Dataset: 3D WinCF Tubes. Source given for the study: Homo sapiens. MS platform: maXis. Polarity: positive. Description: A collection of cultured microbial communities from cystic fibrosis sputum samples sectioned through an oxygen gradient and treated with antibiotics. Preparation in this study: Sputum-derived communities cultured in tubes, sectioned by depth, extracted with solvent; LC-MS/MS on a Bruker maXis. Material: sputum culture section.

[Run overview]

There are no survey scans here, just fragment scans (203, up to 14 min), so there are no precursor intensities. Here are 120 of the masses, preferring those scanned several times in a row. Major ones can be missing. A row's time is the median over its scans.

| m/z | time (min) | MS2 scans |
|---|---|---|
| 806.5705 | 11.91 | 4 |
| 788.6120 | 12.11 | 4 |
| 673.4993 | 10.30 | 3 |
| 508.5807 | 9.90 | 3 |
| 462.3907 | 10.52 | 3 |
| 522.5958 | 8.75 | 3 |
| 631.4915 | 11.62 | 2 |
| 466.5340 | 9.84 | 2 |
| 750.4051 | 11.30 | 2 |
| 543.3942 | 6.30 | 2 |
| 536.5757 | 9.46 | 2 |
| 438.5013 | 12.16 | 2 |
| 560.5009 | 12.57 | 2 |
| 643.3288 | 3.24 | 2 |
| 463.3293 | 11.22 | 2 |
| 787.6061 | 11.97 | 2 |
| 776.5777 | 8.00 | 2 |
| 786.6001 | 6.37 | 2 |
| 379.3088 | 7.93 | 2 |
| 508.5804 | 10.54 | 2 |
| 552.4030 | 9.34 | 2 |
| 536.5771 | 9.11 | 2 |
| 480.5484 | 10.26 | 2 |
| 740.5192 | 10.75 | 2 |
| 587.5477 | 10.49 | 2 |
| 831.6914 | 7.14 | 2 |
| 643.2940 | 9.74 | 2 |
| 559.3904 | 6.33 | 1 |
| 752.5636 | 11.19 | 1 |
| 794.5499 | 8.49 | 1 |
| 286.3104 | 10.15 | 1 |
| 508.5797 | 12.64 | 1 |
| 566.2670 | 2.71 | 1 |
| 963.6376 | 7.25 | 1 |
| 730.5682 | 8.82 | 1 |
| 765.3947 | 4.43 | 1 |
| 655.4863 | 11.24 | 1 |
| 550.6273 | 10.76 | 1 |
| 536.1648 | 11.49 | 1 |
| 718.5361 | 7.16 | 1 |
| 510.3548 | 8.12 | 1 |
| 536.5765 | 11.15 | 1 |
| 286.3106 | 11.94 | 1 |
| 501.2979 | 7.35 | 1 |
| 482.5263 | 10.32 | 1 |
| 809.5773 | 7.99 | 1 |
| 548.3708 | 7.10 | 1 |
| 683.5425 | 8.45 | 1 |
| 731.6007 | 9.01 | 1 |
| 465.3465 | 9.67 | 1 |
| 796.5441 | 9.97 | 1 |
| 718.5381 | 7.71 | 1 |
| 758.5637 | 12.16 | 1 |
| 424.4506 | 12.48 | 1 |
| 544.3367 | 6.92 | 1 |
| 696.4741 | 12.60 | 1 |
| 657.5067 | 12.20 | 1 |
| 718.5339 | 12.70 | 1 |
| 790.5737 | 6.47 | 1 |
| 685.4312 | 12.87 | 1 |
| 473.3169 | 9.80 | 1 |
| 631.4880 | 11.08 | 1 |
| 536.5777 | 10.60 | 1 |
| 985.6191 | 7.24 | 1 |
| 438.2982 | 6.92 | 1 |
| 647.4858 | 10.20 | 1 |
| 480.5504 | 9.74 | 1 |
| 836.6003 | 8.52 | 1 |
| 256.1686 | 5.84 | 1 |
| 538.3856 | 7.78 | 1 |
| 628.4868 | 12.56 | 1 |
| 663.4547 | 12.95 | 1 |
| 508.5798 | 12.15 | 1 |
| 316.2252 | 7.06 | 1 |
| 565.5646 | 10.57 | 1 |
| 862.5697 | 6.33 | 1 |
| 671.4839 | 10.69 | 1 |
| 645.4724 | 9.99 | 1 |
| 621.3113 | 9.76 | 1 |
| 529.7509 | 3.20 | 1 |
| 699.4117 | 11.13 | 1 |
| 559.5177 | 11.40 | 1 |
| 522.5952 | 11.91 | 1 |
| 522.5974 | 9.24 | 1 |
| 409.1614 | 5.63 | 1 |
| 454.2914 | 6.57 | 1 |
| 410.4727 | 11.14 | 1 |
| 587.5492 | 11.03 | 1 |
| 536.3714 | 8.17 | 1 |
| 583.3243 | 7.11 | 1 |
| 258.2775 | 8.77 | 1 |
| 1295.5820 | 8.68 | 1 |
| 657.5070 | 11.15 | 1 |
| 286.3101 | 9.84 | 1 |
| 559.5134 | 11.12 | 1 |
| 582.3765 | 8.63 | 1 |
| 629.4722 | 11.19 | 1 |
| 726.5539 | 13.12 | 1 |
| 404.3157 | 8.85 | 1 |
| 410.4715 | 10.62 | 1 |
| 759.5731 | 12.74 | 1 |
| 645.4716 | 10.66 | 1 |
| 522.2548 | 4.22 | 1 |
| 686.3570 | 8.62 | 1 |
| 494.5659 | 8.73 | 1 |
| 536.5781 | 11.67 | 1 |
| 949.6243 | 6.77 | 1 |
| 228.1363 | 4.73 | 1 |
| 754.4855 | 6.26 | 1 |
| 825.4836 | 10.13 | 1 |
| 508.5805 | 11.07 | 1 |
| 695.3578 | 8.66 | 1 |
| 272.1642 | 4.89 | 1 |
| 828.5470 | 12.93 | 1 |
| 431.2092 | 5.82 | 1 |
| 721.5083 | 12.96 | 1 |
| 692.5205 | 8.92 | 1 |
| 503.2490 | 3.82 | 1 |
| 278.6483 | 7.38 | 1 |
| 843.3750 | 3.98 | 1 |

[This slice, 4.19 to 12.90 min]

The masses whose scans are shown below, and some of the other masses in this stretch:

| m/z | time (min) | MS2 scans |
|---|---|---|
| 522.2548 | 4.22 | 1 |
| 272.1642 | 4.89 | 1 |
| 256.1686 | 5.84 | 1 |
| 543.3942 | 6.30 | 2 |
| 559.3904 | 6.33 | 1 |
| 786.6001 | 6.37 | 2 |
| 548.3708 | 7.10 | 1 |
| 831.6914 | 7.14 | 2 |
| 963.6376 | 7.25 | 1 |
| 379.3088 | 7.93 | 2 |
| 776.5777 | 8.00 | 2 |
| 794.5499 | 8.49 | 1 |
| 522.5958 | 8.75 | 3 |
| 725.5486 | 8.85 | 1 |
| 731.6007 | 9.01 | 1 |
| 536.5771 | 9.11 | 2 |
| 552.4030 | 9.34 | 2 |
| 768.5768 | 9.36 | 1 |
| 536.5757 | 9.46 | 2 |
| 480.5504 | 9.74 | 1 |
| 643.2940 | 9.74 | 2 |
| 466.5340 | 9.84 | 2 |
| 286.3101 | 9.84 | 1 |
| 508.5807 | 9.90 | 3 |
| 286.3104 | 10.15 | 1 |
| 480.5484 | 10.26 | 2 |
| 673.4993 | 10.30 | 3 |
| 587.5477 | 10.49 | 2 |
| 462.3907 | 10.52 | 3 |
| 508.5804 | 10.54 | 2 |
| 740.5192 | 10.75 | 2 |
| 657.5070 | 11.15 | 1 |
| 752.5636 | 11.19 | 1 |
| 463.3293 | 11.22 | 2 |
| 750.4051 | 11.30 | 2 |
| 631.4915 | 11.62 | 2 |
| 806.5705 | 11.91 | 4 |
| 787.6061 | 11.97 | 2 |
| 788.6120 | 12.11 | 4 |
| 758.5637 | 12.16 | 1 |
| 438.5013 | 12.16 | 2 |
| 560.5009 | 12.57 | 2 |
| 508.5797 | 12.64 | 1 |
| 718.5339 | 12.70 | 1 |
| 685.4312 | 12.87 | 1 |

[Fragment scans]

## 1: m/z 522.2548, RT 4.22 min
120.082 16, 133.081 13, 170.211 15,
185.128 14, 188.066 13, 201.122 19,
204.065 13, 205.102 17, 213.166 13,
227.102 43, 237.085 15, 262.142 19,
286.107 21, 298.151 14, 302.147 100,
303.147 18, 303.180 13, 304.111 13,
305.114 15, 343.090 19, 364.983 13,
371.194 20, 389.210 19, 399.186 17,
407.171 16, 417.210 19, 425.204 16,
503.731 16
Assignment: Tentative composition C24H36N5O8+. The call may need more than this one scan.
Annotated peaks:
  185.128 C9H17N2O2+
  188.066 C6H10N3O4+
  201.122 C9H17N2O3+
  204.065 C11H10NO3+
  227.102 C10H15N2O4+
  262.142 C15H20NO3+
  304.111 C11H18N3O7+
  305.114 C15H17N2O5+
  343.090 C12H15N4O8+
  399.186 C17H27N4O7+
  417.210 C21H29N4O5+

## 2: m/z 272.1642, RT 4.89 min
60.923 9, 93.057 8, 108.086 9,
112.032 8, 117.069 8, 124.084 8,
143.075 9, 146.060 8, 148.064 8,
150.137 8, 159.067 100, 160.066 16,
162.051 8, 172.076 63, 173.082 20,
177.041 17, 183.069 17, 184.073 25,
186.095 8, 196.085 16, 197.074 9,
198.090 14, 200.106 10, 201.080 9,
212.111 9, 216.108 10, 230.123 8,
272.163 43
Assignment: Likely formula C17H21NO2 ([M+H]+, ion C17H22NO2+).
Annotated peaks:
  117.069 C9H9+
  146.060 C9H8NO+
  172.076 C11H10NO+
  198.090 C13H12NO+ (loss of C4H10O)
  200.106 C13H14NO+ (loss of C4H8O)
  272.163 precursor

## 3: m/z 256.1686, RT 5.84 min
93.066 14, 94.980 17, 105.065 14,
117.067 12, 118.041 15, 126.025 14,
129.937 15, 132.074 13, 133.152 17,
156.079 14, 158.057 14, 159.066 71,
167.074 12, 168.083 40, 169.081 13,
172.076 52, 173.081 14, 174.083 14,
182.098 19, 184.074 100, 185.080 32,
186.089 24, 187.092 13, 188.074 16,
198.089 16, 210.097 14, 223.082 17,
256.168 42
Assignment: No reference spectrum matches. Formula: undetermined.

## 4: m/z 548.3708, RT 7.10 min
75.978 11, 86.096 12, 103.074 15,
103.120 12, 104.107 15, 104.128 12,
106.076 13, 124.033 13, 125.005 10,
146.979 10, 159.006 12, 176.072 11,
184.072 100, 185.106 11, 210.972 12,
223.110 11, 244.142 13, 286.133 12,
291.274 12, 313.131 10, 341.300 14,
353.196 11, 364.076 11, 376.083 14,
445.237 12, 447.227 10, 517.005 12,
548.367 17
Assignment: Tentative composition C28H55NO7P+. Class: Glycerophospholipids.
Annotated peaks:
  86.096 C5H12N+
  103.074 C5H11O2+
  104.107 C5H14NO+
  159.006 C2H8O6P+
  548.367 precursor

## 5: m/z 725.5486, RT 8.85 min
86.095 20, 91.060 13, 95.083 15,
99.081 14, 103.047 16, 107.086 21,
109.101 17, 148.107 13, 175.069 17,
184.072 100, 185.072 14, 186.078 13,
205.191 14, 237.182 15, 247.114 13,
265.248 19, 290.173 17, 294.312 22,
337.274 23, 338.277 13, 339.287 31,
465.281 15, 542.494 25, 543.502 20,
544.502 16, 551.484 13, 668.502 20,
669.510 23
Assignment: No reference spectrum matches. Formula: undetermined. Fragments with one fitting formula: 109.101 C8H13+, 107.086 C8H11+, 86.095 C5H12N+.

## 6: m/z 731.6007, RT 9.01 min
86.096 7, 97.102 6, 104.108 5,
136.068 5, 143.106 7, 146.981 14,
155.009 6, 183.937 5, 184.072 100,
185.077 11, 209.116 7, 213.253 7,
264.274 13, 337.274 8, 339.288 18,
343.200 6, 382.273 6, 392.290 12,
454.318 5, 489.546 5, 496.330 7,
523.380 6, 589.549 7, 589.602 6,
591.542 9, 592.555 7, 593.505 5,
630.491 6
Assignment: Tentative composition C41H84N2O6P+.
Annotated peaks:
  86.096 C5H12N+
  104.108 C5H14NO+
  143.106 C8H15O2+
  209.116 C12H17O3+
  339.288 C21H39O3+
  392.290 C20H43NO4P+
  589.602 C39H77N2O+

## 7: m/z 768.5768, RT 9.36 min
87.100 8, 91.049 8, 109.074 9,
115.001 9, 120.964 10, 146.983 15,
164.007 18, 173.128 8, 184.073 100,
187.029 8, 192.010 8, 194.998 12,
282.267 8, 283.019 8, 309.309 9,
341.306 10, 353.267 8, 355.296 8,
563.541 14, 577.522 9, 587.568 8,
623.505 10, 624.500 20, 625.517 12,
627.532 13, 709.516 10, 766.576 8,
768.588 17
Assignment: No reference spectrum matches. Formula: undetermined. Fragments with one fitting formula: 115.001 C4H3O4+.

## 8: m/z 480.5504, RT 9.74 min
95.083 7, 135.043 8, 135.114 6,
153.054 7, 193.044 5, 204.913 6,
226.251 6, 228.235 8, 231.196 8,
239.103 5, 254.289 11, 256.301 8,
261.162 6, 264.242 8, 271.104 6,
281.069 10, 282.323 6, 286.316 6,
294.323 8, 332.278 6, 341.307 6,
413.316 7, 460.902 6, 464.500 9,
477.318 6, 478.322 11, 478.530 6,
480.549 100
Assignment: Tentative composition C33H70N+.

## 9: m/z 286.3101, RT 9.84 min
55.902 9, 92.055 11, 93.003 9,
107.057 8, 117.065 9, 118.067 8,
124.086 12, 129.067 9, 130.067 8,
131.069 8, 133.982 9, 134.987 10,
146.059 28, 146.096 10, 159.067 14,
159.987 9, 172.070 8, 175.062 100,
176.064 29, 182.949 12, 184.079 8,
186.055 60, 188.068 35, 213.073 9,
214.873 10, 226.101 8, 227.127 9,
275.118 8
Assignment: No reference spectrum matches. Formula: undetermined.

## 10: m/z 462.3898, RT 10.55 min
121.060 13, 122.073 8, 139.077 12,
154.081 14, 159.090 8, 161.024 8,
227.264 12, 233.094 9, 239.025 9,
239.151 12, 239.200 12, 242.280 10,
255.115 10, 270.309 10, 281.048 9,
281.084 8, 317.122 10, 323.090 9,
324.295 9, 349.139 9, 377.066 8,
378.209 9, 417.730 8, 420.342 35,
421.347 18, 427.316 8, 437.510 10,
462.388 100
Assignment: Tentative composition C27H53NNaO3+. This ion alone may not settle the call.

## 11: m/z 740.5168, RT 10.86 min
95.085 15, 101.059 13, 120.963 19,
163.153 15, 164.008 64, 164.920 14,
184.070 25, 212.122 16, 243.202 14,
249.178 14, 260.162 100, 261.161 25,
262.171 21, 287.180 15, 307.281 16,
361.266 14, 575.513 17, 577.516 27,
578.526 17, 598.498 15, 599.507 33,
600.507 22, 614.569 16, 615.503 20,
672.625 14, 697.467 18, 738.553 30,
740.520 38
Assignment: Tentatively the lipid PE 36:4 (C41H74NO8P, [M+H]+). This scan alone may not settle the call.
Annotated peaks:
  95.085 C7H11+
  101.059 C5H9O2+
  287.180 C22H23+
  577.516 C37H69O4+
  600.507 C35H71NO4P+
  740.520 precursor

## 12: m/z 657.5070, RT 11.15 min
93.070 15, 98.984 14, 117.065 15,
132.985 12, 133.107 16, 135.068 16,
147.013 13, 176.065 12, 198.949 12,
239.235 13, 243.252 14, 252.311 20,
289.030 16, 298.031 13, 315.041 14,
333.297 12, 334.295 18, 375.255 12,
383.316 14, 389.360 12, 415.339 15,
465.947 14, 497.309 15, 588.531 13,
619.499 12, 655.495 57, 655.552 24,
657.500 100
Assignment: Tentative composition C39H70NaO6+. The call may need more than this one scan.

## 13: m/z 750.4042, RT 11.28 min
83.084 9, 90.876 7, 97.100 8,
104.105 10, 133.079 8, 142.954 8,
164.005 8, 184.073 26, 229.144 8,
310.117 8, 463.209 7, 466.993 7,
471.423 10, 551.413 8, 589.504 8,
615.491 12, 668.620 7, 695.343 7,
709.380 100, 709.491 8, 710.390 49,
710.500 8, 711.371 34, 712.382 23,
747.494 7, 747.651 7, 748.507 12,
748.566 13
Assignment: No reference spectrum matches. Formula: undetermined. Fragments with one fitting formula: 104.105 C5H14NO+, 97.100 C7H13+.

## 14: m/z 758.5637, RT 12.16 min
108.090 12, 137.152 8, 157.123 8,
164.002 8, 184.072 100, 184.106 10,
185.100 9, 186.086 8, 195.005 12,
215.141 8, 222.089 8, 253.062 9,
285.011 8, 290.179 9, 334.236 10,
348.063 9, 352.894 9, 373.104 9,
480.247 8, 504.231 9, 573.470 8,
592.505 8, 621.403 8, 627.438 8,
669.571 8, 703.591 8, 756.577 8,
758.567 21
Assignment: Tentatively the lipid PC 34:2 (C42H80NO8P, [M+H]+). This scan alone may not settle the call.
Annotated peaks:
  215.141 C15H19O+
  253.062 C12H14O4P+
  334.236 C20H32NO3+
  627.438 C35H64O7P+
  758.567 precursor

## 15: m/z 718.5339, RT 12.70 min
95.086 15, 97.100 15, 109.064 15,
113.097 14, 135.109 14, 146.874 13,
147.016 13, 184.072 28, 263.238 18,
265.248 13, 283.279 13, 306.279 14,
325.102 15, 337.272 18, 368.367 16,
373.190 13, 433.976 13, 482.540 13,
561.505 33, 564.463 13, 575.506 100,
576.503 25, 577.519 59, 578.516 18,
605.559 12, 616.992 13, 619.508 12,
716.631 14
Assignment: Tentative composition C39H77NO8P+. Class: Glycerophospholipids.
Annotated peaks:
  95.086 C7H11+
  97.100 C7H13+
  109.064 C7H9O+
  113.097 C7H13O+
  263.238 C18H31O+
  306.279 C20H36NO+
  337.272 C21H37O3+
  373.190 C22H30O3P+
  564.463 C34H62NO5+
  575.506 C37H67O4+
  577.519 C37H69O4+

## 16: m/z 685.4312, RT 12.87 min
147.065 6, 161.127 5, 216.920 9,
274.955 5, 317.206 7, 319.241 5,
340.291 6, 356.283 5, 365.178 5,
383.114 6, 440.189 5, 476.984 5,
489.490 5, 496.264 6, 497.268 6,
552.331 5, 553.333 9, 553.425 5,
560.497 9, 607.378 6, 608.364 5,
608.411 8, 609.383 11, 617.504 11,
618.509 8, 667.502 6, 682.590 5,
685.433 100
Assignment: Ion formula C42H63NaO4P+; adduct and structure open. This ion alone may not settle the call.

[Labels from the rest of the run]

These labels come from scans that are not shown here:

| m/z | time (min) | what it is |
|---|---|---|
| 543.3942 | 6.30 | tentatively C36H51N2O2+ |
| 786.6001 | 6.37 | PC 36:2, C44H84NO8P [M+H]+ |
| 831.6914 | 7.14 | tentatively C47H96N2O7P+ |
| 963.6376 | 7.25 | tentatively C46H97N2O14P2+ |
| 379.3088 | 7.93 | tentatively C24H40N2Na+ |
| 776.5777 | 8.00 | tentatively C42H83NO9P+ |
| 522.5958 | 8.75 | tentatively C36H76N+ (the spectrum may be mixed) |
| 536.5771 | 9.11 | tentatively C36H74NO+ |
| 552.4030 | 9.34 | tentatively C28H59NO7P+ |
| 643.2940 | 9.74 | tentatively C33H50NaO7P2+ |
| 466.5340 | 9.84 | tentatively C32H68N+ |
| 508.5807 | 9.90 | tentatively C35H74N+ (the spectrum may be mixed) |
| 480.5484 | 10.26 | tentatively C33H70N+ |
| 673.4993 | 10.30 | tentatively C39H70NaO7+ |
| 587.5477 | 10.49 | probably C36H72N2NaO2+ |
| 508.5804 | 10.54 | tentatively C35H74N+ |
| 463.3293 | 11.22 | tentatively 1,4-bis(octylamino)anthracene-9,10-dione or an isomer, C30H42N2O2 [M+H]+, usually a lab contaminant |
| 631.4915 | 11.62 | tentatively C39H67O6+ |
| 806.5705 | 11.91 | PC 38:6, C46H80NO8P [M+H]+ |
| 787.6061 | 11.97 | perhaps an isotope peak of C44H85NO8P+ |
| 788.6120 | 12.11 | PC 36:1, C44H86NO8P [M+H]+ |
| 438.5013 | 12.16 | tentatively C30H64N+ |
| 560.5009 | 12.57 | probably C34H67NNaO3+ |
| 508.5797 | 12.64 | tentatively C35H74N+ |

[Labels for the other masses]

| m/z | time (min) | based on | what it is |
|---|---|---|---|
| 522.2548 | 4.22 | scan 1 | tentatively C24H36N5O8+ |
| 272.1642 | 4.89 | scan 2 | probably C17H21NO2 [M+H]+ |
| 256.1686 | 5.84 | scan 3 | unlabelled |
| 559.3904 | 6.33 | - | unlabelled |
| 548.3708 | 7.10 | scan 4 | tentatively C28H55NO7P+ |
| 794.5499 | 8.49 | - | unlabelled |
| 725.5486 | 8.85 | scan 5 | unlabelled |
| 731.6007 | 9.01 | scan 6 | tentatively C41H84N2O6P+ |
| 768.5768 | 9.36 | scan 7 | unlabelled |
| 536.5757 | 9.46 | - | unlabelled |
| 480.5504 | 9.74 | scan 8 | tentatively C33H70N+ |
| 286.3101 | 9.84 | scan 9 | unlabelled |
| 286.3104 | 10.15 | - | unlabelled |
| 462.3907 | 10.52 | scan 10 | tentatively C27H53NNaO3+ |
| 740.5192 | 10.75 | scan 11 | tentatively PE 36:4, C41H74NO8P [M+H]+ |
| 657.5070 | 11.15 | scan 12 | tentatively C39H70NaO6+ |
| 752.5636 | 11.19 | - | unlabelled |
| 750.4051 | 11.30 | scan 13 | unlabelled |
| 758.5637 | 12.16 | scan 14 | tentatively PC 34:2, C42H80NO8P [M+H]+ |
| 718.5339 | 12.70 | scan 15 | tentatively C39H77NO8P+ |
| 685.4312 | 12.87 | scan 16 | probably C42H63NaO4P+ |